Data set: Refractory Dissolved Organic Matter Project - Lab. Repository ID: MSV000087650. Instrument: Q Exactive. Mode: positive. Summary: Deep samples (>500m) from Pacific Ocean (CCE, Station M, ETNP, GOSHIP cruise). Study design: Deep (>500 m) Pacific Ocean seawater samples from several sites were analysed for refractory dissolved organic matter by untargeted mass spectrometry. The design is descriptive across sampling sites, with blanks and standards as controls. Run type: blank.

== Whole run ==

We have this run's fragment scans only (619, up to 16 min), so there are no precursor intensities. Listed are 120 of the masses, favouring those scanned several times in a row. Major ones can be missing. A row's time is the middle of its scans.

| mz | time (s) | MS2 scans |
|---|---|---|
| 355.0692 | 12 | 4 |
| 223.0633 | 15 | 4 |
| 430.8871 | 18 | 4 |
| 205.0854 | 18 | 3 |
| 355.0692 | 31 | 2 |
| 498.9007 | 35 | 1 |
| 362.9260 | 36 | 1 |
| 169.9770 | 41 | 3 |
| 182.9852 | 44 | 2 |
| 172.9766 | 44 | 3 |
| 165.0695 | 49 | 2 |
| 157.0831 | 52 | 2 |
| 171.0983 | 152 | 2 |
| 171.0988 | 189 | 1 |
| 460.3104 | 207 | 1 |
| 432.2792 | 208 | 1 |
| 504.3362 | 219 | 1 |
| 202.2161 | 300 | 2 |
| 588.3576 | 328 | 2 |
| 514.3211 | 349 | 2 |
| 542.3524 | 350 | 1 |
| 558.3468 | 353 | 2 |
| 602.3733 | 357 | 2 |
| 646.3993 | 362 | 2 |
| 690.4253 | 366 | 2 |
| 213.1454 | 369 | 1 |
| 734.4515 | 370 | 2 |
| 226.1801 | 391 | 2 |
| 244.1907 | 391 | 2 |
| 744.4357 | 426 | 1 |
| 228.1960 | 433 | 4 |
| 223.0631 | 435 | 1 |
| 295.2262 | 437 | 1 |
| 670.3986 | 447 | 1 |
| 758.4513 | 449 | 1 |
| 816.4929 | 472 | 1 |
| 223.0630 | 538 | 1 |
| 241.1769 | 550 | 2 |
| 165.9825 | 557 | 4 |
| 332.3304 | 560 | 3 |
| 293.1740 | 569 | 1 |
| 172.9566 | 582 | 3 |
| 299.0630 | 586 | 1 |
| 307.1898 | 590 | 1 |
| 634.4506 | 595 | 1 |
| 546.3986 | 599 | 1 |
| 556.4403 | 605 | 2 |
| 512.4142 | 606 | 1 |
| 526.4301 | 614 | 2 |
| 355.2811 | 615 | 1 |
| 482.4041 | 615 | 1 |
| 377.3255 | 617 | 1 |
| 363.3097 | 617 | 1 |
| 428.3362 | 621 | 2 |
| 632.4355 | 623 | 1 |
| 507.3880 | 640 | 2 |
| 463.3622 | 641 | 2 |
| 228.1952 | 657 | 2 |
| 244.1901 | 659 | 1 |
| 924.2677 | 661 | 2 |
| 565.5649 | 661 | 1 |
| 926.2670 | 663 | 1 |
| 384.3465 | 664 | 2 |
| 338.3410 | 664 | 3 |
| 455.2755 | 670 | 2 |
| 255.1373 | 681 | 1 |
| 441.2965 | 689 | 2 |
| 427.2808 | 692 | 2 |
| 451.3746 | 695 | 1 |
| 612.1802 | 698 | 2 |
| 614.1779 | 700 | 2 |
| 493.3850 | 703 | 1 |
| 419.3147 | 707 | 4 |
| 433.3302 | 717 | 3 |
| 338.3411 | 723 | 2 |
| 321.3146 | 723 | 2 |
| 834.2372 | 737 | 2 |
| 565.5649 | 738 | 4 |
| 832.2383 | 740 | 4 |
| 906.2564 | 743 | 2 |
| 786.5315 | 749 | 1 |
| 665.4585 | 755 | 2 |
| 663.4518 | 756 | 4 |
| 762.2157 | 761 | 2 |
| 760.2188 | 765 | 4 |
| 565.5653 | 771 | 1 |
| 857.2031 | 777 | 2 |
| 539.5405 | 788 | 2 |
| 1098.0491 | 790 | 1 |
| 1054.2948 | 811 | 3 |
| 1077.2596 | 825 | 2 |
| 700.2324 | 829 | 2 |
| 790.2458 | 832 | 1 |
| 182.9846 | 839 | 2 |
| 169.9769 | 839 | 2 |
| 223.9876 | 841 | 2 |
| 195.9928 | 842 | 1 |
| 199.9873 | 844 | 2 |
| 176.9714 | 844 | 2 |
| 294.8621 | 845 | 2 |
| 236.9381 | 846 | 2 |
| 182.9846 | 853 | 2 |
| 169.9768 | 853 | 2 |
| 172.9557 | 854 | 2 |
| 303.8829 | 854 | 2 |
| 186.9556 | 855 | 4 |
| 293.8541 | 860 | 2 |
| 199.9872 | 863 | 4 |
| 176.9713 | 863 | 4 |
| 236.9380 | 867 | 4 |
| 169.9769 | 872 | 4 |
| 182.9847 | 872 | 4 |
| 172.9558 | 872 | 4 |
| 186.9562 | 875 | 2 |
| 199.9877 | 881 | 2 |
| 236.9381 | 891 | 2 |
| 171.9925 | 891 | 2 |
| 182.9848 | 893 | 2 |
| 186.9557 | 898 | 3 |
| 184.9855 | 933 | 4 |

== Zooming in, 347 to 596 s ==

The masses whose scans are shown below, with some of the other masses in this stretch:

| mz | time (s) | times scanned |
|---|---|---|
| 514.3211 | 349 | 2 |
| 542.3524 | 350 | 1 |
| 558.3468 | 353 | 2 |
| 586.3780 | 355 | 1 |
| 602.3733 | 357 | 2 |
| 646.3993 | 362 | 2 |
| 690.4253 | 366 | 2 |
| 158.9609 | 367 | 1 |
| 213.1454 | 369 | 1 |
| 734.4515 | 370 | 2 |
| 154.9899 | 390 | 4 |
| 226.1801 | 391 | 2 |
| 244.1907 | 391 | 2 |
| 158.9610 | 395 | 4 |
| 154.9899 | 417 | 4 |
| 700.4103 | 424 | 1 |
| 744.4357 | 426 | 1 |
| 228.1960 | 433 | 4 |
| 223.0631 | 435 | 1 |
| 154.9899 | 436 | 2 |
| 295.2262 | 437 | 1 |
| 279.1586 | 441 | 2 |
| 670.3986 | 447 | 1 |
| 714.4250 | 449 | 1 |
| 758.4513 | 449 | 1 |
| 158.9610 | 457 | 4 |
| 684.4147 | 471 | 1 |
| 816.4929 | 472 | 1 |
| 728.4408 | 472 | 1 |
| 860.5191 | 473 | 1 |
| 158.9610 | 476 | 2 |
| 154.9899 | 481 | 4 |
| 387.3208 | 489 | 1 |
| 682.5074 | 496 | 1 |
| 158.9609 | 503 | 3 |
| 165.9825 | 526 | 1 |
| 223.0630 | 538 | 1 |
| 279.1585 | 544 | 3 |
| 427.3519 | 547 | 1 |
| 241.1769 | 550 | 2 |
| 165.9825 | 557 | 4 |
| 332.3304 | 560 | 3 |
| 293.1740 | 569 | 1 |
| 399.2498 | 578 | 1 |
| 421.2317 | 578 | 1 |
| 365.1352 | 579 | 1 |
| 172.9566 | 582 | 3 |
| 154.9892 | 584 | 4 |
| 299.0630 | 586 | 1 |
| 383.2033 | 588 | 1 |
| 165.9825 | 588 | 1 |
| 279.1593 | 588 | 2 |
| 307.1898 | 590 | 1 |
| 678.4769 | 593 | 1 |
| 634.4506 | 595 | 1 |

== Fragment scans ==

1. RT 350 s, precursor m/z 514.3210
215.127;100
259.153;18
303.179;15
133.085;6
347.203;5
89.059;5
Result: C23H48NO11+; most likely C23H44O11 as [M+NH4]+. No structure assigned. Estimated probability 0.88.
Structure candidates for C23H44O11 [M+NH4]+, most likely first: O=C(O)CCCCCCCC(=O)OCCOCCOCCOCCOCCOCCOCCO (in silico): 0.15 | O=C(CCCCCCCC(=O)OCCOCCOCCOCCO)OCCOCCOCCO (in silico): 0.07 | none of these: 0.78
Annotated peaks: 89.059 C4H9O2+ | 133.085 C6H13O3+ | 215.127 C11H19O4+ | 259.153 C13H23O5+

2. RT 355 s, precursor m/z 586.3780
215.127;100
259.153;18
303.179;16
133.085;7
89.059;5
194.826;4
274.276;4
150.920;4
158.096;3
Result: C27H56NO12+; most likely C27H52O12 as [M+NH4]+. No structure assigned. Estimated probability 0.95.
Annotated peaks: 89.059 C4H9O2+ | 133.085 C6H13O3+ | 215.127 C11H19O4+ | 259.153 C13H23O5+ | 303.179 C15H27O6+

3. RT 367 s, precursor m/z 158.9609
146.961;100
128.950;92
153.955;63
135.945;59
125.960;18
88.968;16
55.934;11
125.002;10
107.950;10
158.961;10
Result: Reads as inorganic or metal-containing ion. Estimated probability 0.80.

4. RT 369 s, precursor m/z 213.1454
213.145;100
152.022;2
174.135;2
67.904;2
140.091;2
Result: Tentative composition C10H22NaO3+. Another ion of the same compound would help confirm this.

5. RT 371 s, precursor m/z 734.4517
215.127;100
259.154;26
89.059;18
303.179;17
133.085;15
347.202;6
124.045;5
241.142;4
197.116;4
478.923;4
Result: C33H68NO16+; most likely C33H64O16 as [M+NH4]+. No structure assigned. Estimated probability 0.86.
Annotated peaks: 89.059 C4H9O2+ | 133.085 C6H13O3+ | 215.127 C11H19O4+ | 259.154 C13H23O5+ | 303.179 C15H27O6+

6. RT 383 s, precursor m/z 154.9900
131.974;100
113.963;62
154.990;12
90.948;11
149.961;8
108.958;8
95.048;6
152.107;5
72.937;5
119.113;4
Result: Reads as inorganic or metal-containing ion. Estimated probability 0.80.

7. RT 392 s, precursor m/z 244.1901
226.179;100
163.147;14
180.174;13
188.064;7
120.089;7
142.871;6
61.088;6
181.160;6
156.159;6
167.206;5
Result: Ion formula C13H26NO3+; adduct and structure open. This scan alone may not settle the call. Estimated probability 0.92.
Annotated peaks: 163.147 C12H19+ | 180.174 C12H22N+ loss of CH2O2 + H2O | 226.179 C13H24NO2+ loss of H2O

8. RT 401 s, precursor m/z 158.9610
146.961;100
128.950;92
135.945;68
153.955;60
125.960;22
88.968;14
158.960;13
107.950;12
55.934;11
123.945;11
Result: Reads as inorganic or metal-containing ion. Estimated probability 0.80.

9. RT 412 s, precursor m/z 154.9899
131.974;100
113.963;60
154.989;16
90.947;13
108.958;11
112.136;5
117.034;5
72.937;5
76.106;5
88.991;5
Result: Reads as inorganic or metal-containing ion. Estimated probability 0.80.

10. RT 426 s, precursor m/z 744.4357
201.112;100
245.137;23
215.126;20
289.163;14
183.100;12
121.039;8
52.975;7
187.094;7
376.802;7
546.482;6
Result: C34H66NO16+; most likely C34H62O16 as [M+NH4]+. No structure assigned. This scan alone may not settle the call. Estimated probability 0.85.
Annotated peaks: 183.100 C10H15O3+ | 201.112 C10H17O4+ | 215.126 C11H19O4+ | 245.137 C12H21O5+ | 289.163 C14H25O6+

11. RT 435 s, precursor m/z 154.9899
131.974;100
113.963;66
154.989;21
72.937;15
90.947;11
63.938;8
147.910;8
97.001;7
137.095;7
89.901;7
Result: Reads as inorganic or metal-containing ion. Estimated probability 0.80.

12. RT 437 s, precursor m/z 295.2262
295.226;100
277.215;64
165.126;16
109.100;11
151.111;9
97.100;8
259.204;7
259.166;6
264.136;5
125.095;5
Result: C18H31O3+; most likely C18H30O3 as [M+H]+. No structure assigned. Estimated probability 0.89.
Annotated peaks: 97.100 C7H13+ loss of C11H18O3 | 109.100 C8H13+ loss of C10H18O3 | 125.095 C8H13O+ loss of C10H18O2 | 151.111 C10H15O+ loss of C8H16O2 | 165.126 C11H17O+ loss of C7H14O2 | 259.204 C18H27O+ loss of 2 H2O | 277.215 C18H29O2+ loss of H2O | 295.226 C18H31O3+ (precursor)

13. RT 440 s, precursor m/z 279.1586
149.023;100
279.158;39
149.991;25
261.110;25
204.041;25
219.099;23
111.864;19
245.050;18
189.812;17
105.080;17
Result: C16H23O4+; most likely C16H22O4 as [M+H]+. No structure assigned.

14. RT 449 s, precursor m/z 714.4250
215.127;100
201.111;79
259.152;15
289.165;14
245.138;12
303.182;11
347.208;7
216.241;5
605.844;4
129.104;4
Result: C33H64NO15+; most likely C33H60O15 as [M+NH4]+. No structure assigned. Estimated probability 0.78.
Structure candidates for C33H60O15 [M+NH4]+, most likely first: O=C(O)CCCCCCCC(=O)OCCOCCOCCOCCOCCOCCOCCOCCOC(=O)CCCCCCC(=O)O (in silico): 0.17 | none of these: 0.83
Annotated peaks: 201.111 C10H17O4+ | 215.127 C11H19O4+ | 245.138 C12H21O5+ | 303.182 C18H25NO3+•

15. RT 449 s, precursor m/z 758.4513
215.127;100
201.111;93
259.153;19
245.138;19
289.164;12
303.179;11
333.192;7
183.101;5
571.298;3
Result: C35H68NO16+; most likely C35H64O16 as [M+NH4]+. No structure assigned. Estimated probability 0.88.
Structure candidates for C35H64O16 [M+NH4]+, most likely first: O=C(O)CCCCCCCC(=O)OCCOCCOCCOCCOCCOCCOCCOCCOCCOC(=O)CCCCCCC(=O)O (in silico): 0.15 | none of these: 0.85
Annotated peaks: 183.101 C10H15O3+ | 201.111 C10H17O4+ | 215.127 C11H19O4+ | 245.138 C12H21O5+ | 259.153 C13H23O5+ | 289.164 C14H25O6+ | 303.179 C15H27O6+

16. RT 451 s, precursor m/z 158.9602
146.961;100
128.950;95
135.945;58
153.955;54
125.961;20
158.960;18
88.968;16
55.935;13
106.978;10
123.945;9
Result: Reads as inorganic or metal-containing ion. Estimated probability 0.80.

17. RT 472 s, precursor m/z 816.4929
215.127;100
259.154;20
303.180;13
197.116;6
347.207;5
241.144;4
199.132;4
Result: Tentative composition C38H74NO17+. Estimated probability 0.66.
Structure candidates for C38H70O17 [M+NH4]+, most likely first: O=C(O)CCCCCCCC(=O)OCCOCCOCCOCCOCCOCCOCCOCCOCCOCCOC(=O)CCCCCCCC(=O)O (in silico): 0.20 | none of these: 0.80
Annotated peaks: 197.116 C11H17O3+ | 215.127 C11H19O4+ | 259.154 C13H23O5+ | 303.180 C15H27O6+

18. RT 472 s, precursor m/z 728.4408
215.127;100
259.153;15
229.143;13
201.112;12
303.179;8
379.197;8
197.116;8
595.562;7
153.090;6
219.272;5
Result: C34H66NO15+; most likely C34H62O15 as [M+NH4]+. No structure assigned. Estimated probability 0.72.
Structure candidates for C34H62O15 [M+NH4]+, most likely first: O=C(O)CCCCCCCC(=O)OCCOCCOCCOCCOCCOCCOCCOCCOC(=O)CCCCCCCC(=O)O (in silico): 0.15 | none of these: 0.85
Annotated peaks: 153.090 C9H13O2+ | 197.116 C11H17O3+ | 201.112 C10H17O4+ | 215.127 C11H19O4+ | 229.143 C12H21O4+ | 259.153 C13H23O5+ | 303.179 C15H27O6+

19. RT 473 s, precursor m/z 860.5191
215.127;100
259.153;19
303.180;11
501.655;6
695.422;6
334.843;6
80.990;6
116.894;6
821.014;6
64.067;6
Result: C40H78NO18+; most likely C40H74O18 as [M+NH4]+. No structure assigned. This scan alone may not settle the call. Estimated probability 0.75.
Structure candidates for C40H74O18 [M+NH4]+, most likely first: O=C(O)CCCCCCCC(=O)OCCOCCOCCOCCOCCOCCOCCOCCOCCOCCOCCOC(=O)CCCCCCCC(=O)O (in silico): 0.12 | none of these: 0.88
Annotated peaks: 215.127 C11H19O4+ | 259.153 C13H23O5+ | 303.180 C18H25NO3+•

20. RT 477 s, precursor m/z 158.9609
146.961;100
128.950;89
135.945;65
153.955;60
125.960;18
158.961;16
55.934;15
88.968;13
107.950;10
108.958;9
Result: Reads as inorganic or metal-containing ion. Estimated probability 0.80.

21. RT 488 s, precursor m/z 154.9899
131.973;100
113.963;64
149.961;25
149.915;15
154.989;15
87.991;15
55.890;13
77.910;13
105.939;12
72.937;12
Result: Reads as inorganic or metal-containing ion. Estimated probability 0.80.

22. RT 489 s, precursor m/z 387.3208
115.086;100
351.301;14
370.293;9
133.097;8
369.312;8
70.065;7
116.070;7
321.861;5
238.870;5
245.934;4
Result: Tentatively 3-hydroxyhexadecanoyl ornithine, CCCCCCCCCCCCCC(O)CC(=O)NC(CCCN)C(=O)O or a related isomer (C21H42N2O4, [M+H]+). Estimated probability 0.55.
Annotated peaks: 70.065 C4H8N+ | 115.086 C5H11N2O+ | 116.070 C5H10NO2+ | 133.097 C5H13N2O2+ | 370.293 C21H40NO4+ loss of NH3

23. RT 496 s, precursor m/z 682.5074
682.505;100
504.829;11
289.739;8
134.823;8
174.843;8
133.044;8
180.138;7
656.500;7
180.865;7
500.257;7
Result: Reads as inorganic or metal-containing ion. Estimated probability 0.65.

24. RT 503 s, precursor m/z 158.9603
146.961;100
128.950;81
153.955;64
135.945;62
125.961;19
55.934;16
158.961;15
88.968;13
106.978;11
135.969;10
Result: Reads as inorganic or metal-containing ion. Estimated probability 0.80.

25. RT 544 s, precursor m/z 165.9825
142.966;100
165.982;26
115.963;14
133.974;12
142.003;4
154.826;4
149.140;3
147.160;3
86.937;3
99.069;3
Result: Reads as inorganic or metal-containing ion. Estimated probability 0.80.

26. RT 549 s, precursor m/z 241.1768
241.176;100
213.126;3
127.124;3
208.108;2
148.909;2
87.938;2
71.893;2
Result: Tentative composition C12H26NaO3+. Another ion of the same compound would help confirm this.

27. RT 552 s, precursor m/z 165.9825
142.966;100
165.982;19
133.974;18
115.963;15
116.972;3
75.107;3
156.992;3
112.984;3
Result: Reads as inorganic or metal-containing ion. Estimated probability 0.80.

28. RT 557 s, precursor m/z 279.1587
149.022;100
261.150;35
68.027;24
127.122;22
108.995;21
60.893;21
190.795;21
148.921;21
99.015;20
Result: C16H23O4+; most likely C16H22O4 as [M+H]+. No structure assigned.

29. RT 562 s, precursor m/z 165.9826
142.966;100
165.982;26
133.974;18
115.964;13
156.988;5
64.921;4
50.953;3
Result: Reads as inorganic or metal-containing ion. Estimated probability 0.80.

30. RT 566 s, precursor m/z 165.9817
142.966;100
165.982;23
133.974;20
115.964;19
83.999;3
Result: Reads as inorganic or metal-containing ion. Estimated probability 0.80.

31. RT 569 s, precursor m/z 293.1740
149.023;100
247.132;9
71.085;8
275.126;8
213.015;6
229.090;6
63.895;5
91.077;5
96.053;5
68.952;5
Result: C17H25O4+; most likely C17H24O4 as [M+H]+. No structure assigned. This scan alone may not settle the call. Estimated probability 0.92.
Structure candidates for C17H24O4 [M+H]+, most likely first: monoisononyl phthalate, CC(C)CCCCCCOC(=O)c1ccccc1C(=O)O: 0.07 | 1-O-butyl 2-O-pentyl benzene-1,2-dicarboxylate, CCCCCOC(=O)c1ccccc1C(=O)OCCCC: 0.05 | none of these: 0.88
Annotated peaks: 71.085 C5H11+ | 149.023 C8H5O3+ loss of C9H20O | 247.132 C15H19O3+ loss of C2H6O

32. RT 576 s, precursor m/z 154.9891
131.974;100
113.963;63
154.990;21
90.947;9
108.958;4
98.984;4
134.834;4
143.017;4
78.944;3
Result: Reads as inorganic or metal-containing ion. Estimated probability 0.80.

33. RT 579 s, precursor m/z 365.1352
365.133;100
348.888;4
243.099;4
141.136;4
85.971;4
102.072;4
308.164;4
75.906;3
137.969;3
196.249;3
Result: Tentative composition C20H22NaO5+. This scan alone may not settle the call.

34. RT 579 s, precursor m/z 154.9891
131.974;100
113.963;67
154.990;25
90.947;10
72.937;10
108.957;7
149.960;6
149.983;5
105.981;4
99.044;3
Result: Reads as inorganic or metal-containing ion. Estimated probability 0.80.

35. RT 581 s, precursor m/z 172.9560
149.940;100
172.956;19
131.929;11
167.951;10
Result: Reads as inorganic or metal-containing ion. Estimated probability 0.80.

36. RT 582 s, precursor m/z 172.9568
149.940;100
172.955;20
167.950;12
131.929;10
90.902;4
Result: Reads as inorganic or metal-containing ion. Estimated probability 0.80.

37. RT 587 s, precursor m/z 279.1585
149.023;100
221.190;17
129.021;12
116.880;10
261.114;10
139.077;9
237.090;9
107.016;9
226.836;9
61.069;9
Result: C16H23O4+; most likely C16H22O4 as [M+H]+. No structure assigned. Estimated probability 0.87.
Structure candidates for C16H22O4 [M+H]+, most likely first: Octyl hydrogen phthalate, CCCCCCCCOC(=O)c1ccccc1C(=O)O: 0.18 | Dibutyl phthalate, CCCCOC(=O)c1ccccc1C(=O)OCCCC: 0.05 | Diisobutyl phthalate, CC(C)COC(=O)c1ccccc1C(=O)OCC(C)C: 0.04 | 2-Methyl butyl propyl phthalate, CCCOC(=O)c1ccccc1C(=O)OCC(C)CC: 0.04 | none of these: 0.69
Annotated peaks: 149.023 C8H5O3+ loss of C8H18O

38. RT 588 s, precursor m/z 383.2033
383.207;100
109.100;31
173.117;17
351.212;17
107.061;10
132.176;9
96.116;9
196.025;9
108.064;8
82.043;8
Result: Fragments with one fitting formula: 109.100 C8H13+, 108.064 C3H10NO3+.

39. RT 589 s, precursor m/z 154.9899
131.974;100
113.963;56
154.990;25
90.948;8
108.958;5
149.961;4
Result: Reads as inorganic or metal-containing ion. Estimated probability 0.80.

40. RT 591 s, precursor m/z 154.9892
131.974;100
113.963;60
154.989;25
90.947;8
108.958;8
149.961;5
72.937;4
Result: Reads as inorganic or metal-containing ion. Estimated probability 0.80.

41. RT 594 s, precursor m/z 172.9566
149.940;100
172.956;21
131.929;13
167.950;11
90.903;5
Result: Reads as inorganic or metal-containing ion. Estimated probability 0.80.

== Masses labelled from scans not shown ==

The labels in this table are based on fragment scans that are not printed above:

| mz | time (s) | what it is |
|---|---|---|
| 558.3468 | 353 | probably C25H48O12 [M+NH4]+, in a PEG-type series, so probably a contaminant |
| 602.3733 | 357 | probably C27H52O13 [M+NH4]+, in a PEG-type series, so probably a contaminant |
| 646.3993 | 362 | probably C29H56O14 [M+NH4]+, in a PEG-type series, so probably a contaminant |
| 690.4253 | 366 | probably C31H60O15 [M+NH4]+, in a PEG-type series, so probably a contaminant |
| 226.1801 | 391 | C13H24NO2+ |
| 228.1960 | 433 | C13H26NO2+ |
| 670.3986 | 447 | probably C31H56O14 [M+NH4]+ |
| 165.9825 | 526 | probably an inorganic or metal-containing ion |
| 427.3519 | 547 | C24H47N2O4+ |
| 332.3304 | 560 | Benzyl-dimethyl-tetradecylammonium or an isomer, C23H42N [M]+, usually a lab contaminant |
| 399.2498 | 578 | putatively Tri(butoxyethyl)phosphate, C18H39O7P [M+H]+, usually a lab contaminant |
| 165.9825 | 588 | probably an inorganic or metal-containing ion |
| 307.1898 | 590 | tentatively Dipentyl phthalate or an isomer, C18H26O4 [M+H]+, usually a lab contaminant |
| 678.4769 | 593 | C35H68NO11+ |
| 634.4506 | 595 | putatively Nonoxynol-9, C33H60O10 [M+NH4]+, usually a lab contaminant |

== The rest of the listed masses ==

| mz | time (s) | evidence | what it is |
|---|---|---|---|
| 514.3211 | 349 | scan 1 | probably C23H44O11 [M+NH4]+, in a PEG-type series, so probably a contaminant |
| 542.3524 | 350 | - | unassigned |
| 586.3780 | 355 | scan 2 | probably C27H52O12 [M+NH4]+ |
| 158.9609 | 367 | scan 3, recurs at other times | probably an inorganic or metal-containing ion (perhaps background, or a peak's tail) |
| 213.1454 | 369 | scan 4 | tentatively C10H22NaO3+ |
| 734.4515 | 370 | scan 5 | probably C33H64O16 [M+NH4]+, in a PEG-type series, so probably a contaminant |
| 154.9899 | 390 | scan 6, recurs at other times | probably an inorganic or metal-containing ion (perhaps background, or a peak's tail) |
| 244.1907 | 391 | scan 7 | probably C13H26NO3+ |
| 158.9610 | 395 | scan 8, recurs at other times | probably an inorganic or metal-containing ion (perhaps background, or a peak's tail) |
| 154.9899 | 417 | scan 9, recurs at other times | probably an inorganic or metal-containing ion (perhaps background, or a peak's tail) |
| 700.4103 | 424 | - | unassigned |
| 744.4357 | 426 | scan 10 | probably C34H62O16 [M+NH4]+ |
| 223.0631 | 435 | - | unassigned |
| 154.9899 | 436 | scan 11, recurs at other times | probably an inorganic or metal-containing ion (perhaps background, or a peak's tail) |
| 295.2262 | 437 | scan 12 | probably C18H30O3 [M+H]+ |
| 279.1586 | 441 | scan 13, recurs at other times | probably C16H22O4 [M+H]+ (perhaps background, or a peak's tail) |
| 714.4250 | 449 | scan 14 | probably C33H60O15 [M+NH4]+ |
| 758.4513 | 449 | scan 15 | probably C35H64O16 [M+NH4]+ |
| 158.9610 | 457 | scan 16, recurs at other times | probably an inorganic or metal-containing ion (perhaps background, or a peak's tail) |
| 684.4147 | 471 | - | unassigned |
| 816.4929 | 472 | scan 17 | tentatively C38H74NO17+ |
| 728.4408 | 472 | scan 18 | probably C34H62O15 [M+NH4]+ |
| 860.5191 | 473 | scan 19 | probably C40H74O18 [M+NH4]+ |
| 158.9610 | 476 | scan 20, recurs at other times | probably an inorganic or metal-containing ion (perhaps background, or a peak's tail) |
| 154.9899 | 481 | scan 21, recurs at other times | probably an inorganic or metal-containing ion (perhaps background, or a peak's tail) |
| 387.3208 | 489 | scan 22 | tentatively 3-hydroxyhexadecanoyl ornithine or an isomer, C21H42N2O4 [M+H]+ |
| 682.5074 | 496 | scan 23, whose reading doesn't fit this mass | unassigned |
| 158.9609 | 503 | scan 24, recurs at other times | probably an inorganic or metal-containing ion (perhaps background, or a peak's tail) |
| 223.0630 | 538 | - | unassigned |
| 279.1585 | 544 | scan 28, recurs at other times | probably C16H22O4 [M+H]+ (perhaps background, or a peak's tail) |
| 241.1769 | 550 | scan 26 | tentatively C12H26NaO3+ |
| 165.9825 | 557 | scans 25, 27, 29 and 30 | probably an inorganic or metal-containing ion |
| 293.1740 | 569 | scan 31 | probably C17H24O4 [M+H]+ |
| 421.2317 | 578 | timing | probably [M+Na]+ of the molecule that gives 399.2498 (putatively Tri(butoxyethyl)phosphate), usually a lab contaminant |
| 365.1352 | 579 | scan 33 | tentatively C20H22NaO5+ |
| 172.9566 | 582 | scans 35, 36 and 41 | probably an inorganic or metal-containing ion |
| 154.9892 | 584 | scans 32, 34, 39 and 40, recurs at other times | probably an inorganic or metal-containing ion (perhaps background, or a peak's tail) |
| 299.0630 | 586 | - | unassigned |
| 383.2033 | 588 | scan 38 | unassigned |
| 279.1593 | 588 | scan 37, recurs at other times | probably C16H22O4 [M+H]+ (perhaps background, or a peak's tail) |

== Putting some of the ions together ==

- At 578 s, 2 masses probably come from one molecule, putatively Tri(butoxyethyl)phosphate (C18H39O7P), usually a lab contaminant: 399.2498 [M+H]+ and 421.2317 [M+Na]+.